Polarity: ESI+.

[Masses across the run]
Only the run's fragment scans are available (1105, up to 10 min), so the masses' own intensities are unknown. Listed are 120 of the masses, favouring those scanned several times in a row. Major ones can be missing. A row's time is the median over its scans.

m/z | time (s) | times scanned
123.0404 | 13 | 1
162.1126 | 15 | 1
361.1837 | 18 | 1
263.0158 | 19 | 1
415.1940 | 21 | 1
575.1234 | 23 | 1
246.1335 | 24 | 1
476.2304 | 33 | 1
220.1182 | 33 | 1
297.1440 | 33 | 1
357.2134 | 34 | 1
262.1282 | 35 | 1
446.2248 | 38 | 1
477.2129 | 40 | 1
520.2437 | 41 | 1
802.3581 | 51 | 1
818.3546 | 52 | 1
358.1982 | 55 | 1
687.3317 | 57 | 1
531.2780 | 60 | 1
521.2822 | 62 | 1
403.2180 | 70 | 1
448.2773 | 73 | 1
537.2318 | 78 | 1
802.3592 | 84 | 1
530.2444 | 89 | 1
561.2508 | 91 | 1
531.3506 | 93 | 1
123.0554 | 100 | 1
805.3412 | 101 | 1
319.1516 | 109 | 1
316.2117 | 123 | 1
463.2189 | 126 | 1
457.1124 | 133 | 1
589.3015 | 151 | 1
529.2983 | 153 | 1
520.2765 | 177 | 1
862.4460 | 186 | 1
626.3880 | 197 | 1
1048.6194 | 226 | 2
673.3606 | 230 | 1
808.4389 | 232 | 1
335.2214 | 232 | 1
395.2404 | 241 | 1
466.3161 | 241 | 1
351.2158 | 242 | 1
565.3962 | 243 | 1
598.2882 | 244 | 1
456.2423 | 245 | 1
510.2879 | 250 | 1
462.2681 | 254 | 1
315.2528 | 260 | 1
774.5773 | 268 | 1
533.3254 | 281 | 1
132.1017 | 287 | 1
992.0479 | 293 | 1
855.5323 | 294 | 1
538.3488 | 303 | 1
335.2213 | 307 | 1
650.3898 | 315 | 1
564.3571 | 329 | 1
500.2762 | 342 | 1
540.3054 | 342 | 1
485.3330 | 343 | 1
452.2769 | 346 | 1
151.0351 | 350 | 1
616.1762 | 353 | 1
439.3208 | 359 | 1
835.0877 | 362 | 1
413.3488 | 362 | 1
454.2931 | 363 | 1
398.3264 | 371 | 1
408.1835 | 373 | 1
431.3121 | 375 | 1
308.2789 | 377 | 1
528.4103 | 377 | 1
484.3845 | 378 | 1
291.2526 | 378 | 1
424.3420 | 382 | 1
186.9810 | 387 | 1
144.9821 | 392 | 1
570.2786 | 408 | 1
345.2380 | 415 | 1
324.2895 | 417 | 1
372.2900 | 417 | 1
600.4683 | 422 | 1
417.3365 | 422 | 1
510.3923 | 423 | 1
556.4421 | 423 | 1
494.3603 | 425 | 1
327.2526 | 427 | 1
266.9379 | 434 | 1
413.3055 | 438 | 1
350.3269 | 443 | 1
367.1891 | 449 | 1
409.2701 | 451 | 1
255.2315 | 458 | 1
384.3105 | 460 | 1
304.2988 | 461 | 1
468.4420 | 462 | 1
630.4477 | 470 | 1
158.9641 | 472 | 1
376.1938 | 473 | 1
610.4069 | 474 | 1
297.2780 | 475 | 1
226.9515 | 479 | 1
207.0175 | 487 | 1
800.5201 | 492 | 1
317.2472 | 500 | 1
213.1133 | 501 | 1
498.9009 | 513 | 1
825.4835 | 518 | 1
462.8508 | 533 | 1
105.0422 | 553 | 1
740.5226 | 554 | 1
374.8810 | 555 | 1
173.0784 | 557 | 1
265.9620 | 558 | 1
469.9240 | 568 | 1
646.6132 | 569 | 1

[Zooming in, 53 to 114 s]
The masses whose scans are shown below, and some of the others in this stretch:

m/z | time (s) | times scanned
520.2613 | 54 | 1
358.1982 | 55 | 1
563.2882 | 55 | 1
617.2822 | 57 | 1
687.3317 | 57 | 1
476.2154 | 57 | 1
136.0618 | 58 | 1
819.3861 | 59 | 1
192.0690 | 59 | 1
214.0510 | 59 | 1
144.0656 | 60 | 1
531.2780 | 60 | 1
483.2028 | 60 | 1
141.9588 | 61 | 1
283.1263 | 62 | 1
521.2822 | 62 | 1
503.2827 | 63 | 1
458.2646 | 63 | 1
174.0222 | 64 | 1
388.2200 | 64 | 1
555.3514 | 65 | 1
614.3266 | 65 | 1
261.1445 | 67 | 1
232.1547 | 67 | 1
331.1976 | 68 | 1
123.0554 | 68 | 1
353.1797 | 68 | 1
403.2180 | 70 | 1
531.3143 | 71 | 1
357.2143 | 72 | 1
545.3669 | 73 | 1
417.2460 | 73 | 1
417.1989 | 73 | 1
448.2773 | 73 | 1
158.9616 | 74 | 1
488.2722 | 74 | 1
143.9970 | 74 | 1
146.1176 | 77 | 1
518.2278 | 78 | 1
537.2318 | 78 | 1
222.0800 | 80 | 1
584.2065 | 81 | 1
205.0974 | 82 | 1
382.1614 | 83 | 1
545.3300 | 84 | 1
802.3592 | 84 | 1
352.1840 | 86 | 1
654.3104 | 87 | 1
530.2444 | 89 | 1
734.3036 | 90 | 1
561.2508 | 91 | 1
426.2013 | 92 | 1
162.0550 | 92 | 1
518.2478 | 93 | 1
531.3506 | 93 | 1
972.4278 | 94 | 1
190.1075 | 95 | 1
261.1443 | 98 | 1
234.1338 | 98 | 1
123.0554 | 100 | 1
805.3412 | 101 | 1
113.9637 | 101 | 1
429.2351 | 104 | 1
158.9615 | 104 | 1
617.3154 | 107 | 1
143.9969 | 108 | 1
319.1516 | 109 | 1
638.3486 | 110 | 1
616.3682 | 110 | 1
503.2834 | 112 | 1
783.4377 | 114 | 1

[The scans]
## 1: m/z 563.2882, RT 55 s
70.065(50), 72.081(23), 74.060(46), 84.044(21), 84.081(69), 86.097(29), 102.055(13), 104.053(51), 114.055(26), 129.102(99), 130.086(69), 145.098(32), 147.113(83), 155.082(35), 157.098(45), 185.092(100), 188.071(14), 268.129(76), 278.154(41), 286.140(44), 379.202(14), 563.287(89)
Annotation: By mass alone: 147.113 C6H15N2O2+, 130.086 C6H12NO2+, 129.102 C6H13N2O+, 84.081 C5H10N+, 70.065 C4H8N+. Often a marker: 84.081 (lysine or pipecolate immonium), 70.065 (proline immonium); isomers are possible.

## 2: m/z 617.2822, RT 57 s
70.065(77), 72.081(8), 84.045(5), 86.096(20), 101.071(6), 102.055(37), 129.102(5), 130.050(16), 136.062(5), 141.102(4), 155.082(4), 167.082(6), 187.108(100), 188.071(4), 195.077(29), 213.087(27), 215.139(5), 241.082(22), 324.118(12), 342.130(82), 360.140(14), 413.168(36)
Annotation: By mass alone: 130.050 C5H8NO3+, 102.055 C4H8NO2+, 86.096 C5H12N+, 72.081 C4H10N+, 70.065 C4H8N+. Often a marker: 86.096 (leucine or isoleucine immonium), 70.065 (proline immonium); isomers are possible.

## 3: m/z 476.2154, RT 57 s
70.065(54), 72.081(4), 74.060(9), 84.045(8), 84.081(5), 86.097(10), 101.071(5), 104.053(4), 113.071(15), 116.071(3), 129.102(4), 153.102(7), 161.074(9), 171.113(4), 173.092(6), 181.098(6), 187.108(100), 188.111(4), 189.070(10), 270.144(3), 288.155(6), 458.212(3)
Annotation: By mass alone: 113.071 C5H9N2O+, 86.097 C5H12N+, 84.045 C4H6NO+, 74.060 C3H8NO+, 70.065 C4H8N+. Often a marker: 70.065 (proline immonium); isomers are possible.

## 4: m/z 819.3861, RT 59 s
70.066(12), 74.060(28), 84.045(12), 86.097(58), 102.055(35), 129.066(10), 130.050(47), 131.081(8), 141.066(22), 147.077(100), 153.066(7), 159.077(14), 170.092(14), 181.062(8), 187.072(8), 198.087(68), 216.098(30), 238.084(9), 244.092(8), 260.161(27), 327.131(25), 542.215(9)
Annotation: By mass alone: 147.077 C5H11N2O3+, 130.050 C5H8NO3+, 102.055 C4H8NO2+, 86.097 C5H12N+, 74.060 C3H8NO+. Often a marker: 86.097 (leucine or isoleucine immonium); isomers are possible.

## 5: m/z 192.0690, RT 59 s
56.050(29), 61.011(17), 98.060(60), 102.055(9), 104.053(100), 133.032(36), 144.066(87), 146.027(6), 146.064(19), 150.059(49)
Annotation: N-acetyl-dl-methionine, C7H13NO3S, [M+H]+, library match (level 2). SMILES CSCCC(NC(C)=O)C(=O)O The isomer CCCC(=O)NC(CS)C(=O)O fits about as well. Compound class: Organic acids and derivatives > Carboxylic acids and derivatives.

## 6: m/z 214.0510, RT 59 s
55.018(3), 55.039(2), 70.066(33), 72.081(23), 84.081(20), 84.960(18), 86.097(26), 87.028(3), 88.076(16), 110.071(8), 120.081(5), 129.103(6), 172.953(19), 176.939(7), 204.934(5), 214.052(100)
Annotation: Elutes with scan 5, and the two masses fit one molecule, C7H13NO3S, as [M+H]+ there and [M+Na]+ here. That would make the ion C7H13NNaO3S+.
Possible structures for C7H13NO3S [M+Na]+ (probability):
  N-acetyl-dl-methionine, CSCCC(NC(C)=O)C(=O)O, p=0.21
  other, p=0.79

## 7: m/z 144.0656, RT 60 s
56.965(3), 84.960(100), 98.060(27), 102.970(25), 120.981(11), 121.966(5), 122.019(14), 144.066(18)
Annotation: Neutral losses: CH2O2 to 98.060. Ion formula C6H10NO3+; adduct and structure open. Possibly formed in the source. Much of the strong signal is not assigned to this ion.

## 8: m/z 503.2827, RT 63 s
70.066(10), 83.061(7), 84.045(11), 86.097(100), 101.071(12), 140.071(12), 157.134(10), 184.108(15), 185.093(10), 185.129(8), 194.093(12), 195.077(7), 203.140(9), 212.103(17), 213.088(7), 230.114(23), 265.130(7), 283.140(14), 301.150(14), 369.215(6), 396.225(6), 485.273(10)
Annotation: Likely formula C21H38N6O8 ([M+H]+, ion C21H39N6O8+). (p = 0.78).
Possible structures for C21H38N6O8 [M+H]+ (probability):
  CC(C)CC(NC(=O)C(C)NC(=O)C(NC(=O)C(N)CCC(N)=O)C(C)O)C(=O)NC(C)C(=O)O (in silico), p=0.12
  other, p=0.88

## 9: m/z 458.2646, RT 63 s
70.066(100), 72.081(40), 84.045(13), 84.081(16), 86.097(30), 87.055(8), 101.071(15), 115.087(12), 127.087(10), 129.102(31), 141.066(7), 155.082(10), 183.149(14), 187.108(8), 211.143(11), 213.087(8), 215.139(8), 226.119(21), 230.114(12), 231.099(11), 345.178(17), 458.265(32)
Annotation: By mass alone: 129.102 C6H13N2O+, 86.097 C5H12N+, 84.081 C5H10N+, 72.081 C4H10N+, 70.066 C4H8N+. Often a marker: 86.097 (leucine or isoleucine immonium), 84.081 (lysine or pipecolate immonium), 70.066 (proline immonium); isomers are possible. Ranked ion formulas (unconfirmed): C25H36N3O5+, score 0.64. Top candidate: [M+H]+ of C25H35N3O5.

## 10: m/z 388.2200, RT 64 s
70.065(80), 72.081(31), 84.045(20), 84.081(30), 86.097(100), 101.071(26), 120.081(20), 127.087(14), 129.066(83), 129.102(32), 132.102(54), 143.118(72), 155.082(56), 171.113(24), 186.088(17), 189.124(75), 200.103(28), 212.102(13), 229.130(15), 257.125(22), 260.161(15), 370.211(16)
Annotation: Neutral losses: H2O to 370.211. Likely formula C16H29N5O6 ([M+H]+, ion C16H30N5O6+). (p = 0.87) Likely class: Polypeptides.

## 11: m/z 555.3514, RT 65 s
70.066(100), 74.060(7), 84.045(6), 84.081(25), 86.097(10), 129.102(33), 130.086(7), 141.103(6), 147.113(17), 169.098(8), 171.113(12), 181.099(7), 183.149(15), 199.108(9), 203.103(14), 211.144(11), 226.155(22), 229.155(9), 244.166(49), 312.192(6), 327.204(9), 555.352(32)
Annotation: By mass alone: 171.113 C8H15N2O2+, 147.113 C6H15N2O2+, 129.102 C6H13N2O+, 84.081 C5H10N+, 70.066 C4H8N+. Often a marker: 84.081 (lysine or pipecolate immonium), 70.066 (proline immonium); isomers are possible.

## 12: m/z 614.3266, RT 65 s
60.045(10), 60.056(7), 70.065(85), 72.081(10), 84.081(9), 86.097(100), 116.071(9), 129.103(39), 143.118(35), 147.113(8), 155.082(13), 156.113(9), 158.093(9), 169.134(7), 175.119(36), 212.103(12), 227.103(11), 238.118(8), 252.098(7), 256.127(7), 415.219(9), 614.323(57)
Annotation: By mass alone: 155.082 C7H11N2O2+, 143.118 C7H15N2O+, 129.103 C6H13N2O+, 86.097 C5H12N+, 70.065 C4H8N+. Often a marker: 86.097 (leucine or isoleucine immonium), 70.065 (proline immonium); isomers are possible.

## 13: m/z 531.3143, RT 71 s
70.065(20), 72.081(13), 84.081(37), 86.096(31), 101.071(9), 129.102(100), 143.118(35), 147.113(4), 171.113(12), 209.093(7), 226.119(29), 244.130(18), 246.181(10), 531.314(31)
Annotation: Best ion formula, uncertain: C23H43N6O8+. (p = 0.82) Likely class: Carboxylic acids and derivatives.

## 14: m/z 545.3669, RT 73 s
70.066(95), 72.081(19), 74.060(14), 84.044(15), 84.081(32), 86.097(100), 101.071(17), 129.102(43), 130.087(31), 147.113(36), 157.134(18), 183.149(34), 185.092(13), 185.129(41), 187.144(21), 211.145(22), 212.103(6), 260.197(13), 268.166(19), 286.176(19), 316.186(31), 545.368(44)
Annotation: By mass alone: 147.113 C6H15N2O2+, 129.102 C6H13N2O+, 86.097 C5H12N+, 84.081 C5H10N+, 70.066 C4H8N+. Often a marker: 86.097 (leucine or isoleucine immonium), 84.081 (lysine or pipecolate immonium), 70.066 (proline immonium); isomers are possible.

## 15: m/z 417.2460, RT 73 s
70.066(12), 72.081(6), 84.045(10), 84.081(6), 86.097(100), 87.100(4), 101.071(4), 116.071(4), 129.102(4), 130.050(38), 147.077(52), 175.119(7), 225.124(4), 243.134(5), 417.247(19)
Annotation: By mass alone: 147.077 C5H11N2O3+, 130.050 C5H8NO3+, 86.097 C5H12N+, 84.045 C4H6NO+, 70.066 C4H8N+. Often a marker: 86.097 (leucine or isoleucine immonium); isomers are possible.

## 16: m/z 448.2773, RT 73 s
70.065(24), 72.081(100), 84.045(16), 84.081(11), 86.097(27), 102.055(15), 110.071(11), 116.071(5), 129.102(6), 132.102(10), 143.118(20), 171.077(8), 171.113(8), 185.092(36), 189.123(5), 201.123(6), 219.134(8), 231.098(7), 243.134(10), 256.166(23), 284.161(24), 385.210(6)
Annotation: Best ion formula, uncertain: C19H38N5O7+. (p = 0.56)

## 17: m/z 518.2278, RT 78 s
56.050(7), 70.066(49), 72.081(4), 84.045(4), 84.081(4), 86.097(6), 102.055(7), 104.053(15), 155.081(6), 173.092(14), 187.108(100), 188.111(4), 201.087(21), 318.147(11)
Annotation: By mass alone: 173.092 C7H13N2O3+, 102.055 C4H8NO2+, 86.097 C5H12N+, 70.066 C4H8N+, 56.050 C3H6N+. Often a marker: 70.066 (proline immonium); isomers are possible. Ranked ion formulas (unconfirmed): C29H32N3O6+, score 0.22; C21H36N5O8S+, score 0.09.

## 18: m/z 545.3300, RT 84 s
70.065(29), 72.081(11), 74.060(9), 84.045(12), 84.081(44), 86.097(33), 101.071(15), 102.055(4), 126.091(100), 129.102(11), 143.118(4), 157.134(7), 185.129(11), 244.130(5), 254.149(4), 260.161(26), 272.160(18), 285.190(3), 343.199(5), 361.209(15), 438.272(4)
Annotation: Best ion formula, uncertain: C24H45N6O8+. (p = 0.62)

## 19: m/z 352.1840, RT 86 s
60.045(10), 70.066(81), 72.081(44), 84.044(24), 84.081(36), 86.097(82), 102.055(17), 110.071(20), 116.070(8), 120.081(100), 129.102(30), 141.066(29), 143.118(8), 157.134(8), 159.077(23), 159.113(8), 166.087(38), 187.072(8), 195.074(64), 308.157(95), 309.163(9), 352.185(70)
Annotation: Likely formula C15H27N3O5 ([M+Na]+, ion C15H27N3NaO5+). (p = 0.86)

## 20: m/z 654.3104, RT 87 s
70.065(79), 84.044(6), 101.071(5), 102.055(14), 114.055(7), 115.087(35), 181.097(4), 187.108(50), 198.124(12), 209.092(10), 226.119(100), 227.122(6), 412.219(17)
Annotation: By mass alone: 115.087 C5H11N2O+, 114.055 C5H8NO2+, 102.055 C4H8NO2+, 84.044 C4H6NO+, 70.065 C4H8N+. Often a marker: 70.065 (proline immonium); isomers are possible.

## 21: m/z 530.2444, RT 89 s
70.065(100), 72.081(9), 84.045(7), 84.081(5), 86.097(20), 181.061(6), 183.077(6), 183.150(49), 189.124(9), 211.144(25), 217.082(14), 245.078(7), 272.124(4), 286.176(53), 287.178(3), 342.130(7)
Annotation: By mass alone: 86.097 C5H12N+, 84.081 C5H10N+, 84.045 C4H6NO+, 72.081 C4H10N+, 70.065 C4H8N+. Often a marker: 86.097 (leucine or isoleucine immonium), 70.065 (proline immonium); isomers are possible.

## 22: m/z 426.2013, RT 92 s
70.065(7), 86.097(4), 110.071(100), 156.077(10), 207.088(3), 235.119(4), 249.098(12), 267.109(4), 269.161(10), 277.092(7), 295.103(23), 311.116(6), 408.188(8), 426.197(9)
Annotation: By mass alone: 156.077 C6H10N3O2+, 110.071 C5H8N3+, 70.065 C4H8N+. Often a marker: 110.071 (histidine immonium); isomers are possible.

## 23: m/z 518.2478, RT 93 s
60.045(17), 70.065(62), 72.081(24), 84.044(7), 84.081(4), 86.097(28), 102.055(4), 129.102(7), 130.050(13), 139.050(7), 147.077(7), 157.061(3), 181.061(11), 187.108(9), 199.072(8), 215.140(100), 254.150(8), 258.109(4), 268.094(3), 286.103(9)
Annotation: Best ion formula, uncertain: C21H36N5O10+. A better scan would help confirm this. (p = 0.59)

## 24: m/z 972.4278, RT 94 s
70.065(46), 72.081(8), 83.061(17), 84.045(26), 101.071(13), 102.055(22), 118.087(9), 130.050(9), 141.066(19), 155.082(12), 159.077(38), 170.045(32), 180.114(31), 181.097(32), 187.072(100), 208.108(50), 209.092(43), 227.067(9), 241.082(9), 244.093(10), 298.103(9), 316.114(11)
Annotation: By mass alone: 159.077 C6H11N2O3+, 141.066 C6H9N2O2+, 102.055 C4H8NO2+, 84.045 C4H6NO+, 70.065 C4H8N+. Often a marker: 84.045 (glutamate or glutamine fragment), 70.065 (proline immonium); isomers are possible.

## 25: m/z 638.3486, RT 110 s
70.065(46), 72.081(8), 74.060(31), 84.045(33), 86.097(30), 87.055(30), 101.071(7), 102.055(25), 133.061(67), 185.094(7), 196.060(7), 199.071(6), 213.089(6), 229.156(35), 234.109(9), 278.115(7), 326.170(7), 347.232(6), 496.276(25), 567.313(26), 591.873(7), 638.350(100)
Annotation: Likely formula C27H49N7O9 ([M+Na]+, ion C27H49N7NaO9+). This ion alone may not settle the call. (p = 0.79)

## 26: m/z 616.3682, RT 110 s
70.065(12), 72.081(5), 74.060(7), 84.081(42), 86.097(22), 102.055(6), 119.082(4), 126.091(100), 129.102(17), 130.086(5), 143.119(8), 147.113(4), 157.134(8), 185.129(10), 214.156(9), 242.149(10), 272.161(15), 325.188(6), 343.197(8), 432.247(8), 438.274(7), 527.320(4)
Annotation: Comes out with scan 25, and the two masses fit one molecule, C27H49N7O9, as [M+Na]+ there and [M+H]+ here. That would make the ion C27H50N7O9+.

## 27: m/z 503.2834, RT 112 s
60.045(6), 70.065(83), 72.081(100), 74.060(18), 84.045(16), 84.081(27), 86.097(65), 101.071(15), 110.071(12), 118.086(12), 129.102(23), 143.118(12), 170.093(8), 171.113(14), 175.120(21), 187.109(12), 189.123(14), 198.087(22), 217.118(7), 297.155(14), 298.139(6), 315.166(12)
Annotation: Best ion formula, uncertain: C21H39N6O8+. A better scan would help confirm this. (p = 0.71).
Possible structures for C21H38N6O8 [M+H]+ (probability):
  CC(NC(=O)C(N)CCC(N)=O)C(=O)NC(C(=O)NC(CO)C(=O)NC(C(=O)O)C(C)C)C(C)C (in silico), p=0.14
  other, p=0.86

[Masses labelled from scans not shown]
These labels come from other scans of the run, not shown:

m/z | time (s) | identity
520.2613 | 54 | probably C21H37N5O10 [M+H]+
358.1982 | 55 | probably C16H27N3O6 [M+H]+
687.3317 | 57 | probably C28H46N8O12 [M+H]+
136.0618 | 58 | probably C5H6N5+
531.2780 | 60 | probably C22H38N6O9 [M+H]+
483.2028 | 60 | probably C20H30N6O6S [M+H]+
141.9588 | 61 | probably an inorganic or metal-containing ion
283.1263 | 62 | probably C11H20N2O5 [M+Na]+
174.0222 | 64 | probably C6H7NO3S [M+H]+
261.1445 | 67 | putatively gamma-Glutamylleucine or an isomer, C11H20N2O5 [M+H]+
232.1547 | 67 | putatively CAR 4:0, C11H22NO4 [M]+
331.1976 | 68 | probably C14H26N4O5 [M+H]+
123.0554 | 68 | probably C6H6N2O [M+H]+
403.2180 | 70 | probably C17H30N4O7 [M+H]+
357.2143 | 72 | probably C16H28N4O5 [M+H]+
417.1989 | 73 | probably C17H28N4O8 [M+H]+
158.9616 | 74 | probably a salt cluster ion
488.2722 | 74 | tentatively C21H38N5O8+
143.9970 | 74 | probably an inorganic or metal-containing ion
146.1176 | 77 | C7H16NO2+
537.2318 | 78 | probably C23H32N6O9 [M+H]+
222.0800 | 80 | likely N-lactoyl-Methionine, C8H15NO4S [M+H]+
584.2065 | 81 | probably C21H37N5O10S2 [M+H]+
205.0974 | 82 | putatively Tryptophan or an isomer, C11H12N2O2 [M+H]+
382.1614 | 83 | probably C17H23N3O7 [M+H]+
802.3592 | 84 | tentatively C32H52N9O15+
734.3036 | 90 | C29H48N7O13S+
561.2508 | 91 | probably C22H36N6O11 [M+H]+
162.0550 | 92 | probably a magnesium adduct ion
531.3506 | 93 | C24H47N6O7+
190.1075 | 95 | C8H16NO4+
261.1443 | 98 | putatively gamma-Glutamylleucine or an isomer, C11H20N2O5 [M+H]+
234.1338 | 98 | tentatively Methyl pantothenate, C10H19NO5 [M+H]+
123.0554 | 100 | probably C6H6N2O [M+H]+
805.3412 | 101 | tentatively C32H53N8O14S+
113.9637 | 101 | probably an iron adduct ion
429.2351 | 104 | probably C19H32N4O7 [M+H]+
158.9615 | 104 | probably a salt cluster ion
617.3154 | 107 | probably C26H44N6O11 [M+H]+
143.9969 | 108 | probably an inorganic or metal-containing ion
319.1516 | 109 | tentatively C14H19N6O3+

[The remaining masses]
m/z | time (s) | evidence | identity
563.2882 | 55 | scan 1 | unknown
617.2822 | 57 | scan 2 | unknown
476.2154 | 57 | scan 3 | unknown
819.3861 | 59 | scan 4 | unknown
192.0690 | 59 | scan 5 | putatively N-acetyl-dl-methionine or an isomer, C7H13NO3S [M+H]+
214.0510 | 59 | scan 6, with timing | probably [M+Na]+ of the molecule that gives 192.0690 (putatively N-acetyl-dl-methionine or an isomer)
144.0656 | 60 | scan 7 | probably C6H10NO3+ (the spectrum may be mixed)
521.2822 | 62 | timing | probably [2M+H]+ of the molecule that gives 283.1263 (C11H20N2O5)
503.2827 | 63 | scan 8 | probably C21H38N6O8 [M+H]+
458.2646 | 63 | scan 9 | unknown
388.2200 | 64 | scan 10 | probably C16H29N5O6 [M+H]+
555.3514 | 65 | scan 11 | unknown
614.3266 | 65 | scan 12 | unknown
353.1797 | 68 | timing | probably [M+Na]+ of the molecule that gives 331.1976 (C14H26N4O5)
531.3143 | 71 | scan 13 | tentatively C23H43N6O8+
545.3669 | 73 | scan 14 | unknown
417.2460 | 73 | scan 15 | unknown
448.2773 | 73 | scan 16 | tentatively C19H38N5O7+
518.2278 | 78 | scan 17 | unknown
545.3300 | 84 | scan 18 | tentatively C24H45N6O8+
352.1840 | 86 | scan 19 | probably C15H27N3O5 [M+Na]+
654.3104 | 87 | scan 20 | unknown
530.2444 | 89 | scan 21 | unknown
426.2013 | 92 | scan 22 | unknown
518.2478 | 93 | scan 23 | tentatively C21H36N5O10+
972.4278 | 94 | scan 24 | unknown
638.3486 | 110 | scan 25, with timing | probably [M+Na]+ of the molecule that gives 616.3682 (C27H49N7O9)
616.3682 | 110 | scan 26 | probably C27H49N7O9 [M+H]+
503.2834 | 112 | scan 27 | tentatively C21H39N6O8+
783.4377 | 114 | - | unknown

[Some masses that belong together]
- At 59 s, 2 masses probably come from one molecule, putatively N-acetyl-dl-methionine or an isomer (C7H13NO3S): 192.0690 [M+H]+ and 214.0510 [M+Na]+.
- At 62 s, 2 masses probably come from one molecule, C11H20N2O5: 283.1263 [M+Na]+ and 521.2822 [2M+H]+.
- At 68 s, 2 masses probably come from one molecule, C14H26N4O5: 331.1976 [M+H]+ and 353.1797 [M+Na]+.
- At 110 s, 2 masses probably come from one molecule, C27H49N7O9: 616.3682 [M+H]+ and 638.3486 [M+Na]+.